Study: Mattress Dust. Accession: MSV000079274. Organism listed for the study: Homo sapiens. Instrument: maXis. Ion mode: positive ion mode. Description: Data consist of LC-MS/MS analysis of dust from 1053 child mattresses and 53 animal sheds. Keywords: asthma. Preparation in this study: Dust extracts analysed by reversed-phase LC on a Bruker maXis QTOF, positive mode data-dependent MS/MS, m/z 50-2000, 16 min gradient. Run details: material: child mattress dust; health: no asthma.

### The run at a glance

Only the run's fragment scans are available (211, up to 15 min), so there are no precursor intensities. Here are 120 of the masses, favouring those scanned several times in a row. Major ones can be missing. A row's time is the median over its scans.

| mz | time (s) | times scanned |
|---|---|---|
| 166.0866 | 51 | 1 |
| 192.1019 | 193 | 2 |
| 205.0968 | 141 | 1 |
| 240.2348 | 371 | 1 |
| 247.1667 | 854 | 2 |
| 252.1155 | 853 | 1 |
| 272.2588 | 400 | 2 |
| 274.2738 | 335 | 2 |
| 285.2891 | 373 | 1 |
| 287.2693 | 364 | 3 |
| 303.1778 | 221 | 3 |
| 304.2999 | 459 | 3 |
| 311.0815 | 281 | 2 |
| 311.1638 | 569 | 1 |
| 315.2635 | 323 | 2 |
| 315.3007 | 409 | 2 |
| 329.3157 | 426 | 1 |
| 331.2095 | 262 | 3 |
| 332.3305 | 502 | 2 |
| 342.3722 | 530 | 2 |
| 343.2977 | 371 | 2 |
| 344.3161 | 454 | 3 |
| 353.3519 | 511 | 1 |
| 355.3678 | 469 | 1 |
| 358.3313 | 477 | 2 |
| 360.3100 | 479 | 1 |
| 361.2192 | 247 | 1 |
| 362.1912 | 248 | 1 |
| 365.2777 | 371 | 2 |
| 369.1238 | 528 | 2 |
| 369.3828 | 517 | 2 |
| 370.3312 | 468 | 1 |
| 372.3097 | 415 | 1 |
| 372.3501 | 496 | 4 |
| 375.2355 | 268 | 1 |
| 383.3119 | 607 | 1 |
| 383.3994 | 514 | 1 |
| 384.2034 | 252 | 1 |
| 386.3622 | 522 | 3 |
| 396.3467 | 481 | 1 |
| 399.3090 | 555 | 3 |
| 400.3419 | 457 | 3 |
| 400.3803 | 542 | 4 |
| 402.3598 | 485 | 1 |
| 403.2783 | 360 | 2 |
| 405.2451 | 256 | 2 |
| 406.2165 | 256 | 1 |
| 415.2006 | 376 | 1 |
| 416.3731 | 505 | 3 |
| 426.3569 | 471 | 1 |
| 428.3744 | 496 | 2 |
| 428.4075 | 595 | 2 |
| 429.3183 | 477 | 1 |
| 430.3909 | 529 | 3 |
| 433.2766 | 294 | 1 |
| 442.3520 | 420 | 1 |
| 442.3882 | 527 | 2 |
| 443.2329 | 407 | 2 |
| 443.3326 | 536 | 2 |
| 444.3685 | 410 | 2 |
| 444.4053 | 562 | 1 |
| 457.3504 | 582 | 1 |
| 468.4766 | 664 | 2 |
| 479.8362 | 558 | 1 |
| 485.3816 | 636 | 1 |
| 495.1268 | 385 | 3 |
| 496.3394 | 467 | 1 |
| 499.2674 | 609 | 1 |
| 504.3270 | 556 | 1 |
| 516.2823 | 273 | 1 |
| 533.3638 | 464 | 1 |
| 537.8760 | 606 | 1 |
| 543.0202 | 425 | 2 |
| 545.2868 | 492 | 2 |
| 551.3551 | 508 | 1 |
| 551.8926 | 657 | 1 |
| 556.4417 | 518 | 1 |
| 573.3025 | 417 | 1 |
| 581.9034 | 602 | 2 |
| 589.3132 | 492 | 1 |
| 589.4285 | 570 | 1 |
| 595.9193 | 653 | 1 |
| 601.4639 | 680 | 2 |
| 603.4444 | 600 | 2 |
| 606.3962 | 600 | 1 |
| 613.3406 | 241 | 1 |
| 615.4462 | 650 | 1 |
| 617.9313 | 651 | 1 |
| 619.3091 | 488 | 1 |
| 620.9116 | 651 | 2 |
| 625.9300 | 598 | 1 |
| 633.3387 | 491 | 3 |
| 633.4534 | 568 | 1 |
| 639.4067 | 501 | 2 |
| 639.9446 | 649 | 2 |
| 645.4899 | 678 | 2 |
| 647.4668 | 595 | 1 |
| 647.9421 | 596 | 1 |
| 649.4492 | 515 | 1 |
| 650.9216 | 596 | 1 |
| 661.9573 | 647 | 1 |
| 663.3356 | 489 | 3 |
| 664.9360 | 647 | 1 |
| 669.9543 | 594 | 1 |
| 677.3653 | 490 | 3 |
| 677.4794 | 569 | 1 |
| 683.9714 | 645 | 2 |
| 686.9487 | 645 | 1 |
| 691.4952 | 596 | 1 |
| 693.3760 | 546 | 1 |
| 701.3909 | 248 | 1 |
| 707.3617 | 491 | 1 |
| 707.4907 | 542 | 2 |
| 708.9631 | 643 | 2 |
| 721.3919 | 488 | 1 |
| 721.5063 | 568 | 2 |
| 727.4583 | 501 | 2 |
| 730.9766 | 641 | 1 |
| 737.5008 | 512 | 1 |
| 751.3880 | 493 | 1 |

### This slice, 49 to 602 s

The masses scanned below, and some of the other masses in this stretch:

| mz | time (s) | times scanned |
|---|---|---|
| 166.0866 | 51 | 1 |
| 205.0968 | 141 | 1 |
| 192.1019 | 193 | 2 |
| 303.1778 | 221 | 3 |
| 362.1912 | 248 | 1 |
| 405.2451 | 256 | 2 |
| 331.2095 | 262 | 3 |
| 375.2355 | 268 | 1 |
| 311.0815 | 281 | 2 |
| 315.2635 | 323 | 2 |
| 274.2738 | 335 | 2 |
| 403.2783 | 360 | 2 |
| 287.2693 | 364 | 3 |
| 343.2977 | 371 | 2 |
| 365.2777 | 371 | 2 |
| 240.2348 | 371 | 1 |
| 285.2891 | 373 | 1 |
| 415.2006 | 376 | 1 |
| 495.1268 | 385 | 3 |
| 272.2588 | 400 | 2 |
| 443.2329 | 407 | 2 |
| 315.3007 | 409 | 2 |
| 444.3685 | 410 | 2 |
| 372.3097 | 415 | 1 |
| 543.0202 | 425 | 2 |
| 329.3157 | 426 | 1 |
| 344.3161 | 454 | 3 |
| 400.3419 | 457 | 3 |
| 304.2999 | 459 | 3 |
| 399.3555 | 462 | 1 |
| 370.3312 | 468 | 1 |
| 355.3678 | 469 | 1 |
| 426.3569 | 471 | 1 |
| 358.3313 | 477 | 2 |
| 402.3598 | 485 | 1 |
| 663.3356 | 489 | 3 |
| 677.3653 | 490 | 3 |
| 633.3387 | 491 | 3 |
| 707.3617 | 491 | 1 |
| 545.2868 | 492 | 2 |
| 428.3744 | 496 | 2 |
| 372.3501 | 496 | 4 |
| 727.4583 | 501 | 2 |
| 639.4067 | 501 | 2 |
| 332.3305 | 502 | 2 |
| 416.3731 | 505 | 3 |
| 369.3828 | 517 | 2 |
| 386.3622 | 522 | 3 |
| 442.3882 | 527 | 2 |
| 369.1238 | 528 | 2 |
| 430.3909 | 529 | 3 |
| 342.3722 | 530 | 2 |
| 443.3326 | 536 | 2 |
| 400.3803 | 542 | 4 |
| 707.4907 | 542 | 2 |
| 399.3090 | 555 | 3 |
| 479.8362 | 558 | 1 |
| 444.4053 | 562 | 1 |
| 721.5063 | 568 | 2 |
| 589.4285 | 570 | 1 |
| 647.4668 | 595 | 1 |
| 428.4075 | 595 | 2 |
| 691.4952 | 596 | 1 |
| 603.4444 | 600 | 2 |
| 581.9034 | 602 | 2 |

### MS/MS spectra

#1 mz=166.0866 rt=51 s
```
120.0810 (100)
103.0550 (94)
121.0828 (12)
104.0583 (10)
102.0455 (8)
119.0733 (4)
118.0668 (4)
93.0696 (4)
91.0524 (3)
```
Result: Tentatively Phenylalanine, NC(Cc1ccccc1)C(=O)O (C9H11NO2, [M+H]+).
Fragment ions: 120.0810 C8H10N+ (loss of CH2O2); 103.0550 C8H7+ (loss of CH5NO2)
Structure candidates for C9H11NO2 [M+H]+, most likely first: Phenylalanine, NC(Cc1ccccc1)C(=O)O: 67%; other: 33%

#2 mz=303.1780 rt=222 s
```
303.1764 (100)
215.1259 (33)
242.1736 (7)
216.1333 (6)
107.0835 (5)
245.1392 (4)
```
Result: Tentatively Tributyrin (C4:0), CCCC(=O)OCC(COC(=O)CCC)OC(=O)CCC (C15H26O6, [M+H]+).
Fragment ions: 303.1764 C15H27O6+ precursor; 245.1392 C12H21O5+ (loss of C3H6O); 215.1259 C11H19O4+ (loss of C4H8O2); 107.0835 C8H11+ (loss of C7H16O6)
Structure candidates for C15H26O6 [M+H]+, most likely first: Tributyrin (C4:0), CCCC(=O)OCC(COC(=O)CCC)OC(=O)CCC: 58%; 2,3-bis(2-methylpropanoyloxy)propyl 2-methylpropanoate, CC(C)C(=O)OCC(COC(=O)C(C)C)OC(=O)C(C)C: 19%; other: 23%

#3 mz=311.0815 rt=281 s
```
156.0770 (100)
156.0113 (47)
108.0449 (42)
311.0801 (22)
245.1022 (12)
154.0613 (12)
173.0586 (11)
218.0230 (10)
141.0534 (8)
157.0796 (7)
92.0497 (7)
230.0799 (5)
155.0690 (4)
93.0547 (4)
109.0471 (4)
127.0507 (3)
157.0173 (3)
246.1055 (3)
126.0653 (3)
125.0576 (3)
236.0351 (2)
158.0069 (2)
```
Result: [M+H]+ of C12H14N4O4S, probably Sulfadimethoxine, COc1cc(NS(=O)(=O)c2ccc(N)cc2)nc(OC)n1.
Fragment ions: 311.0801 C12H15N4O4S+ precursor; 245.1022 C12H13N4O2+ (loss of H2O2S); 218.0230 C6H8N3O4S+ from *S(=O)(=O)Nc1cc(OC)nc(OC)n1; 156.0770 C6H10N3O2+ from *Nc1cc(OC)nc(OC)n1; 156.0113 C6H6NO2S+ from *S(=O)(=O)c1ccc(N)cc1; 154.0613 C6H8N3O2+ from *Nc1cc(OC)nc(OC)n1; 141.0534 C7H9O3+ (loss of C5H6N4OS); 108.0449 C6H6NO+; 92.0497 C6H6N+ from *c1ccc(N)cc1
Structure candidates for C12H14N4O4S [M+H]+, most likely first: Sulfadimethoxine, COc1cc(NS(=O)(=O)c2ccc(N)cc2)nc(OC)n1: 79%; sulphamoprine, COc1cc(OC)nc(NS(=O)(=O)c2ccc(N)cc2)n1: 9%; Sulfadoxine, COc1ncnc(NS(=O)(=O)c2ccc(N)cc2)c1OC: 5%; other: 7%

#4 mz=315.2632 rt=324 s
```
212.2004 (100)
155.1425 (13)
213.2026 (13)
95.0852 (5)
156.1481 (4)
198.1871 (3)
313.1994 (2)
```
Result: Tentatively 2-[3-(decanoylamino)propyl-dimethylazaniumyl]acetate, CCCCCCCCCC(=O)NCCC[N+](C)(C)CC(=O)[O-] (C17H34N2O3, [M+H]+).
Fragment ions: 212.2004 C13H26NO+ (loss of C4H9NO2); 155.1425 C10H19O+ (loss of C7H16N2O2); 95.0852 C7H11+
Structure candidates for C17H34N2O3 [M+H]+, most likely first: 2-[3-(decanoylamino)propyl-dimethylazaniumyl]acetate, CCCCCCCCCC(=O)NCCC[N+](C)(C)CC(=O)[O-]: 53%; other: 47%

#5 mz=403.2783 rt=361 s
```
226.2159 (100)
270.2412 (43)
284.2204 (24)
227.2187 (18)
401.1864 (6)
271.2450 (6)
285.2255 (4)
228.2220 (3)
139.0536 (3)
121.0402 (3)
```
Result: Ion formula probably C20H39N2O6+.
Fragment ions: 284.2204 C16H30NO3+ (loss of C4H9NO3); 270.2412 C16H32NO2+ (loss of C4H7NO4); 226.2159 C14H28NO+ (loss of C6H11NO5)
Structure candidates for C20H38N2O6 [M+H]+, most likely first: CCCCCCCCCCCC(=O)N(CCO)CCN(CC(=O)O)CC(=O)O: 28%; CCCCCCCCCCCC(=O)NCCN(CCOCC(=O)O)CC(=O)O: 10%; other: 62%

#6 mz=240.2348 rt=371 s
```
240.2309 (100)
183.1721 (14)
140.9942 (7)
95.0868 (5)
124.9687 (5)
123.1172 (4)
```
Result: Ion formula probably C15H30NO+. This scan alone may not settle the call.
Fragment ions: 240.2309 C15H30NO+ precursor; 183.1721 C12H23O+ (loss of C3H7N); 123.1172 C9H15+ (loss of C6H15NO); 95.0868 C7H11+ (loss of C8H19NO)

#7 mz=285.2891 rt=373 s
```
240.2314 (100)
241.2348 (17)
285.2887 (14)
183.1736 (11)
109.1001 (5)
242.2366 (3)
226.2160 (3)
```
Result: [M+H]+ of C17H36N2O; probably N-[3-(Dimethylamino)propyl]dodecanamide, CCCCCCCCCCCC(=O)NCCCN(C)C or a near isomer.
Fragment ions: 285.2887 C17H37N2O+ precursor; 240.2314 C15H30NO+ (loss of C2H7N); 183.1736 C12H23O+ (loss of C5H14N2); 109.1001 C8H13+

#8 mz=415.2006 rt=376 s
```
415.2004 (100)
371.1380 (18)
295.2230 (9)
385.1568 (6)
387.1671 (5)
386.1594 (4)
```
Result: Ion formula probably C26H27N2O3+. This scan alone may not settle the call.
Fragment ions: 415.2004 C26H27N2O3+ precursor; 387.1671 C24H23N2O3+ (loss of C2H4); 385.1568 C24H21N2O3+ (loss of C2H6); 371.1380 C23H19N2O3+ (loss of C3H8)

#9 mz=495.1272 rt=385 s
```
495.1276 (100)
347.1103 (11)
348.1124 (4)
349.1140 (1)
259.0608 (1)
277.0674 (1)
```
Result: Formula candidates: C26H23O10+, score 0.19.

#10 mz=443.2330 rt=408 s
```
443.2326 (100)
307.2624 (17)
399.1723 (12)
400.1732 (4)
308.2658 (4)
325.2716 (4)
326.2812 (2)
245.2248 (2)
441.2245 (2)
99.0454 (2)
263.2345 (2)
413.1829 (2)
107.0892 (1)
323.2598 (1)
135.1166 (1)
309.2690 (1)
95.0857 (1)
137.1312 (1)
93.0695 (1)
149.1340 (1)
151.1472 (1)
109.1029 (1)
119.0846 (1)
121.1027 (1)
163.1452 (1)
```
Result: Ion formula C28H31N2O3+; adduct and structure open.

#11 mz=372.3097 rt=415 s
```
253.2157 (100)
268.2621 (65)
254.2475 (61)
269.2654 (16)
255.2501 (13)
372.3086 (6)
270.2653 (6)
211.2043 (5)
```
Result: Ion formula probably C21H42NO4+.
Fragment ions: 372.3086 C21H42NO4+ precursor; 268.2621 C17H34NO+ (loss of C4H8O3); 254.2475 C16H32NO+ (loss of C5H10O3); 253.2157 C16H29O2+ (loss of C5H13NO2); 211.2043 C14H27O+ (loss of C7H15NO3)
Structure candidates for C21H42NO4 [M]+, most likely first: CCCCCCCCCCCC(CC(=O)OCC[N+](C)(C)C)OC(C)=O (in silico): 11%; other: 89%

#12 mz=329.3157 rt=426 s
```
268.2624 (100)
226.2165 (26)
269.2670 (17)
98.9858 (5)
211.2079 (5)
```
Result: C19H41N2O2+; most likely C19H40N2O2 as [M+H]+. No structure assigned.
Fragment ions: 268.2624 C17H34NO+ (loss of C2H7NO); 226.2165 C14H28NO+ (loss of C5H13NO); 211.2079 C14H27O+ (loss of C5H14N2O)
Structure candidates for C19H40N2O2 [M+H]+, most likely first: N,N-dimethyl-3-(tetradecanoylamino)propan-1-amine oxide, CCCCCCCCCCCCCC(=O)NCCC[N+](C)(C)[O-]: 19%; other: 81%

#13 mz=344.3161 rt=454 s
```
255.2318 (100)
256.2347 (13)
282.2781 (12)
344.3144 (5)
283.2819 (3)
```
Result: Ion formula probably C20H42NO3+.
Fragment ions: 344.3144 C20H42NO3+ precursor; 282.2781 C18H36NO+ (loss of C2H6O2); 255.2318 C16H31O2+ (loss of C4H11NO)

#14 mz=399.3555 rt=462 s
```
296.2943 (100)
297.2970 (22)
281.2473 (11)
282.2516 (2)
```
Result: [M+H]+ of C23H46N2O3; probably pendecamaine, CCCCCCCCCCCCCCCC(=O)NCCC[N+](C)(C)CC(=O)[O-] or a near isomer. Class: Carboxylic acids and derivatives.
Fragment ions: 296.2943 C19H38NO+ (loss of C4H9NO2); 281.2473 C18H33O2+ (loss of C5H14N2O)

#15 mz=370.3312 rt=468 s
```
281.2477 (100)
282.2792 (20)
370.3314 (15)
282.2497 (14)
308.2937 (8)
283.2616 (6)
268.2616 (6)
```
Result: C22H44NO3+; most likely C22H44NO3 as [M]+. No structure assigned.
Fragment ions: 370.3314 C22H44NO3+ precursor; 308.2937 C20H38NO+ (loss of C2H6O2); 283.2616 C18H35O2+ (loss of C4H9NO); 282.2792 C18H36NO+ (loss of C4H8O2); 281.2477 C18H33O2+ (loss of C4H11NO); 268.2616 C17H34NO+ (loss of C5H10O2)
Structure candidates for C22H44NO3 [M]+, most likely first: CCCCCCC=CCCCCCCCC(=O)OCC[N+](C)(C)CCO (in silico): 19%; other: 81%

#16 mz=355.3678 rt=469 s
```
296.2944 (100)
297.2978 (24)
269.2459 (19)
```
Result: [M]+ of C22H47N2O; a weak lead is 3-(hexadecanoylamino)propyl-trimethylazanium, CCCCCCCCCCCCCCCC(=O)NCCC[N+](C)(C)C or something close to it.
Fragment ions: 296.2944 C19H38NO+ (loss of C3H9N)

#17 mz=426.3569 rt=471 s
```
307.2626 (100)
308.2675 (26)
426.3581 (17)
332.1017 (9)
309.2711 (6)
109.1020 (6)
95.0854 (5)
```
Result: Formula candidates: C25H48NO4+, score 0.60. If right, neutral C25H47NO4, [M+H]+. Under C25H48NO4+: fragment formulas: 307.2626 C20H35O2+, 109.1020 C8H13+, 95.0854 C7H11+.

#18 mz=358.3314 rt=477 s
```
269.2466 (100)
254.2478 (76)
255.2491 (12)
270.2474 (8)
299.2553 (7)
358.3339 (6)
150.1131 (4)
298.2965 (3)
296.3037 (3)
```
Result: Ion formula probably C21H44NO3+.
Fragment ions: 358.3339 C21H44NO3+ precursor; 299.2553 C18H35O3+ (loss of C3H9N); 269.2466 C17H33O2+ (loss of C4H11NO); 254.2478 C16H32NO+ (loss of C5H12O2); 150.1131 C6H16NO3+

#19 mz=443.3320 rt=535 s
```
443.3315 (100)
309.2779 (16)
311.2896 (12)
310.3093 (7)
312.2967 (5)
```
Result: Ion formula probably C23H48NaO6+. This ion alone may not settle the call.

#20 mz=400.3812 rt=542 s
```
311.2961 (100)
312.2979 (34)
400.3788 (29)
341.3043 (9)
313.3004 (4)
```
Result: [M]+ of C24H50NO3; a weak lead is 2-hydroxyethyl-dimethyl-(2-octadecanoyloxyethyl)azanium, CCCCCCCCCCCCCCCCCC(=O)OCC[N+](C)(C)CCO or something close to it.
Fragment ions: 400.3788 C24H50NO3+ precursor; 341.3043 C21H41O3+ (loss of C3H9N); 311.2961 C20H39O2+ (loss of C4H11NO)

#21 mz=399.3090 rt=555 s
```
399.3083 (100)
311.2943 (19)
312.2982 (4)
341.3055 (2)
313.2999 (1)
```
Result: [M+Na]+ of C21H44O5; a weak lead is 2-[2-[2-(2-tridecan-7-yloxyethoxy)ethoxy]ethoxy]ethanol, CCCCCCC(CCCCCC)OCCOCCOCCOCCO or something close to it. This ion alone may not settle the call.
Fragment ions: 399.3083 C21H44NaO5+ precursor; 341.3055 C21H41O3+; 311.2943 C20H39O2+

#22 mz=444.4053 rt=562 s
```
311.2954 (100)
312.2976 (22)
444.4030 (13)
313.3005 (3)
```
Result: Ion formula probably C26H54NO4+.
Fragment ions: 444.4030 C26H54NO4+ precursor; 311.2954 C20H39O2+ (loss of C6H15NO2)
Structure candidates for C26H54NO4 [M]+, most likely first: CCCCCCCCCCCCCCCCCC(=O)OCC[N+](C)(C)CCOCCO (in silico): 11%; other: 89%

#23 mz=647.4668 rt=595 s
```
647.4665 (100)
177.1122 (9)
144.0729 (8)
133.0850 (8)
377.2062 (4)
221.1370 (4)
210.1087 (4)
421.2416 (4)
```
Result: C33H68NaO10+; most likely C33H68O10 as [M+Na]+. No structure assigned.
Fragment ions: 647.4665 C33H68NaO10+ precursor; 421.2416 C18H38NaO9+; 221.1370 C10H21O5+; 177.1122 C8H17O4+; 133.0850 C6H13O3+
Structure candidates for C33H68O10 [M+Na]+, most likely first: CCCCCCCCCCCCCCCOCCOCCOCCOCCOCCOCCOCCOCCOCCO: 39%; CCCCCCCCCCCCCOCCOCCOCCOCCOCCOCCOCCOCCOCCOCC: 12%; CCCCCCCCCCCCOCC(C)OCC(C)OCC(C)OCCOCCOCCOCCOCCOCCO: 5%; other: 44%

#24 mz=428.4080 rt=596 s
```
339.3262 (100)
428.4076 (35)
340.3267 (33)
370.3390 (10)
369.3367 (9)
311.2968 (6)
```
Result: C26H54NO3+; most likely C26H54NO3 as [M]+. No structure assigned.
Fragment ions: 428.4076 C26H54NO3+ precursor; 369.3367 C23H45O3+ (loss of C3H9N); 339.3262 C22H43O2+ (loss of C4H11NO); 311.2968 C20H39O2+ (loss of C6H15NO)
Structure candidates for C26H54NO3 [M]+, most likely first: CCCCCCCCCCCCCCCCCCCC(=O)OCC[N+](C)(C)CCO (in silico): 17%; other: 83%

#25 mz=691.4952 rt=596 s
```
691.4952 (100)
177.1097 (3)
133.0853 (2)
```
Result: Ion formula probably C35H72NaO11+. This ion alone may not settle the call.

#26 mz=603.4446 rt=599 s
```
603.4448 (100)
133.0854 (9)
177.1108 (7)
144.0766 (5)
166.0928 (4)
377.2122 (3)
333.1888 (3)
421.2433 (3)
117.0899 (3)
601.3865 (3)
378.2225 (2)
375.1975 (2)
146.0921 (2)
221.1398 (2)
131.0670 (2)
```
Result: C31H64NaO9+; most likely C31H64O9 as [M+Na]+. No structure assigned.
Fragment ions: 603.4448 C31H64NaO9+ precursor; 421.2433 C18H38NaO9+ (loss of C13H26); 377.2122 C16H34NaO8+; 375.1975 C16H32NaO8+; 333.1888 C14H30NaO7+; 117.0899 C6H13O2+
Structure candidates for C31H64O9 [M+Na]+, most likely first: CCCCCCCCCCCCCCCOCCOCCOCCOCCOCCOCCOCCOCCO: 28%; CCCCCCCCCCCCCOCCOCCOCCOCCOCCOCCOCCOCCOCC: 16%; CCCCCCCCCCCCOCC(C)OCC(C)OCC(C)OCCOCCOCCOCCOCCO: 4%; other: 52%

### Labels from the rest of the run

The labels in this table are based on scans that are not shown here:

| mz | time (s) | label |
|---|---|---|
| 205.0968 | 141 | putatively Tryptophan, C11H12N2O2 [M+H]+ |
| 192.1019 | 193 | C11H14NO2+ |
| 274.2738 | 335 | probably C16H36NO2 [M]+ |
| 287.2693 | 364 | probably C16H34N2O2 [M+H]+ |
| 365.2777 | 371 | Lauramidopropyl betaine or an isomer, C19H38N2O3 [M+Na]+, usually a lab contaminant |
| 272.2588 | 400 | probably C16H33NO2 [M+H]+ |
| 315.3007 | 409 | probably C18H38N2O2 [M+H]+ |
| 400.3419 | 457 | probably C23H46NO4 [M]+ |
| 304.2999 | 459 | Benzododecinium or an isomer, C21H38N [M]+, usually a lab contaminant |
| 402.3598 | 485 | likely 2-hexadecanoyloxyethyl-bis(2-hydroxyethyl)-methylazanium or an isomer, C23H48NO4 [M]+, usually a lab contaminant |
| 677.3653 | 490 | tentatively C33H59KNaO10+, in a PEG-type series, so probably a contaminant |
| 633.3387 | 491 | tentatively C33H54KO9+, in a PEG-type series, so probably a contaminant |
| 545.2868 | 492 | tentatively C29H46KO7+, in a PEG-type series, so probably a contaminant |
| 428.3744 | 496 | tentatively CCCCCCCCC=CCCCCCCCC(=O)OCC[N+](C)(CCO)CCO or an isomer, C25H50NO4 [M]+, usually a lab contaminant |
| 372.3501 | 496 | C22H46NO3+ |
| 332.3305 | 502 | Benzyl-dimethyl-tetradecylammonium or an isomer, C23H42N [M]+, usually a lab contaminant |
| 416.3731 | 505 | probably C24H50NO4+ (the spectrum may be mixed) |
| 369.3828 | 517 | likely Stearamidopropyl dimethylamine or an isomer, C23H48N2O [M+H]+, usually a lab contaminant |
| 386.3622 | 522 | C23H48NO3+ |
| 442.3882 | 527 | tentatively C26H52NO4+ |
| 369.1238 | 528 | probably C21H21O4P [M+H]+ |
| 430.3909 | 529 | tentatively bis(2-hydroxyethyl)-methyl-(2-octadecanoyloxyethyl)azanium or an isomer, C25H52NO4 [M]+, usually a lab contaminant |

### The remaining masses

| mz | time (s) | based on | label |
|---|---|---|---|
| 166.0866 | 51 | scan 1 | tentatively Phenylalanine, C9H11NO2 [M+H]+ |
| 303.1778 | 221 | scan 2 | tentatively Tributyrin (C4:0), C15H26O6 [M+H]+ |
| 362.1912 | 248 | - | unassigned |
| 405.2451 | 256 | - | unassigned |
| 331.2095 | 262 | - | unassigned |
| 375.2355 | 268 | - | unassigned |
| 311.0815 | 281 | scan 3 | likely Sulfadimethoxine, C12H14N4O4S [M+H]+, often an added standard |
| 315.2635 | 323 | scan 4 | tentatively 2-[3-(decanoylamino)propyl-dimethylazaniumyl]acetate, C17H34N2O3 [M+H]+, usually a lab contaminant |
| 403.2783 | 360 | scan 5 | tentatively C20H39N2O6+ |
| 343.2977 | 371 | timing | probably [M+H]+ of the molecule that gives 365.2777 (Lauramidopropyl betaine or an isomer), usually a lab contaminant |
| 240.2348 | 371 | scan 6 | tentatively C15H30NO+ |
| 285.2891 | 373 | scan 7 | likely N-[3-(Dimethylamino)propyl]dodecanamide or an isomer, C17H36N2O [M+H]+, usually a lab contaminant |
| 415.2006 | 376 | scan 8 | tentatively C26H27N2O3+ |
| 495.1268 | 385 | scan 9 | unassigned |
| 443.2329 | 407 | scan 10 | probably C28H31N2O3+ |
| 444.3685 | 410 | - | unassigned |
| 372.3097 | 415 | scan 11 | tentatively C21H42NO4+ |
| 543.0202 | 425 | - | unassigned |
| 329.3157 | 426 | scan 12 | probably C19H40N2O2 [M+H]+ |
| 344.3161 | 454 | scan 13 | tentatively C20H42NO3+ |
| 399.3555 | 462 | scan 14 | likely pendecamaine or an isomer, C23H46N2O3 [M+H]+, usually a lab contaminant |
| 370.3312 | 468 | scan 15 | probably C22H44NO3 [M]+ |
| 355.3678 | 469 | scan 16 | tentatively 3-(hexadecanoylamino)propyl-trimethylazanium or an isomer, C22H47N2O [M]+, usually a lab contaminant |
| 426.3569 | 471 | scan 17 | unassigned |
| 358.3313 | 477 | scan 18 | tentatively C21H44NO3+ |
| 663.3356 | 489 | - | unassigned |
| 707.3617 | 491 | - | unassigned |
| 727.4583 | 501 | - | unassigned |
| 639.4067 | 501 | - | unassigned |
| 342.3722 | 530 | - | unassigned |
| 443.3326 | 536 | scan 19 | tentatively C23H48NaO6+ |
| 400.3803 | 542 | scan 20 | tentatively 2-hydroxyethyl-dimethyl-(2-octadecanoyloxyethyl)azanium or an isomer, C24H50NO3 [M]+, usually a lab contaminant |
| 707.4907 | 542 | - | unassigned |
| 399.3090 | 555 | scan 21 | tentatively 2-[2-[2-(2-tridecan-7-yloxyethoxy)ethoxy]ethoxy]ethanol or an isomer, C21H44O5 [M+Na]+, usually a lab contaminant |
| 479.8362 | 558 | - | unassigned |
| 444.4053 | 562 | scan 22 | tentatively C26H54NO4+ |
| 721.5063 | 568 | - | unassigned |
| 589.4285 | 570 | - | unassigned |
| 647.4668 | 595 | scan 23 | probably C33H68O10 [M+Na]+ |
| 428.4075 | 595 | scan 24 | probably C26H54NO3 [M]+ |
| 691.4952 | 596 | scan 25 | tentatively C35H72NaO11+ |
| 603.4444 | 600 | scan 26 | probably C31H64O9 [M+Na]+ |
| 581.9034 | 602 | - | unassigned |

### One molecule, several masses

- At 371 s, 2 masses probably come from one molecule, Lauramidopropyl betaine or an isomer (C19H38N2O3), usually a lab contaminant: 365.2777 [M+Na]+ and 343.2977 [M+H]+.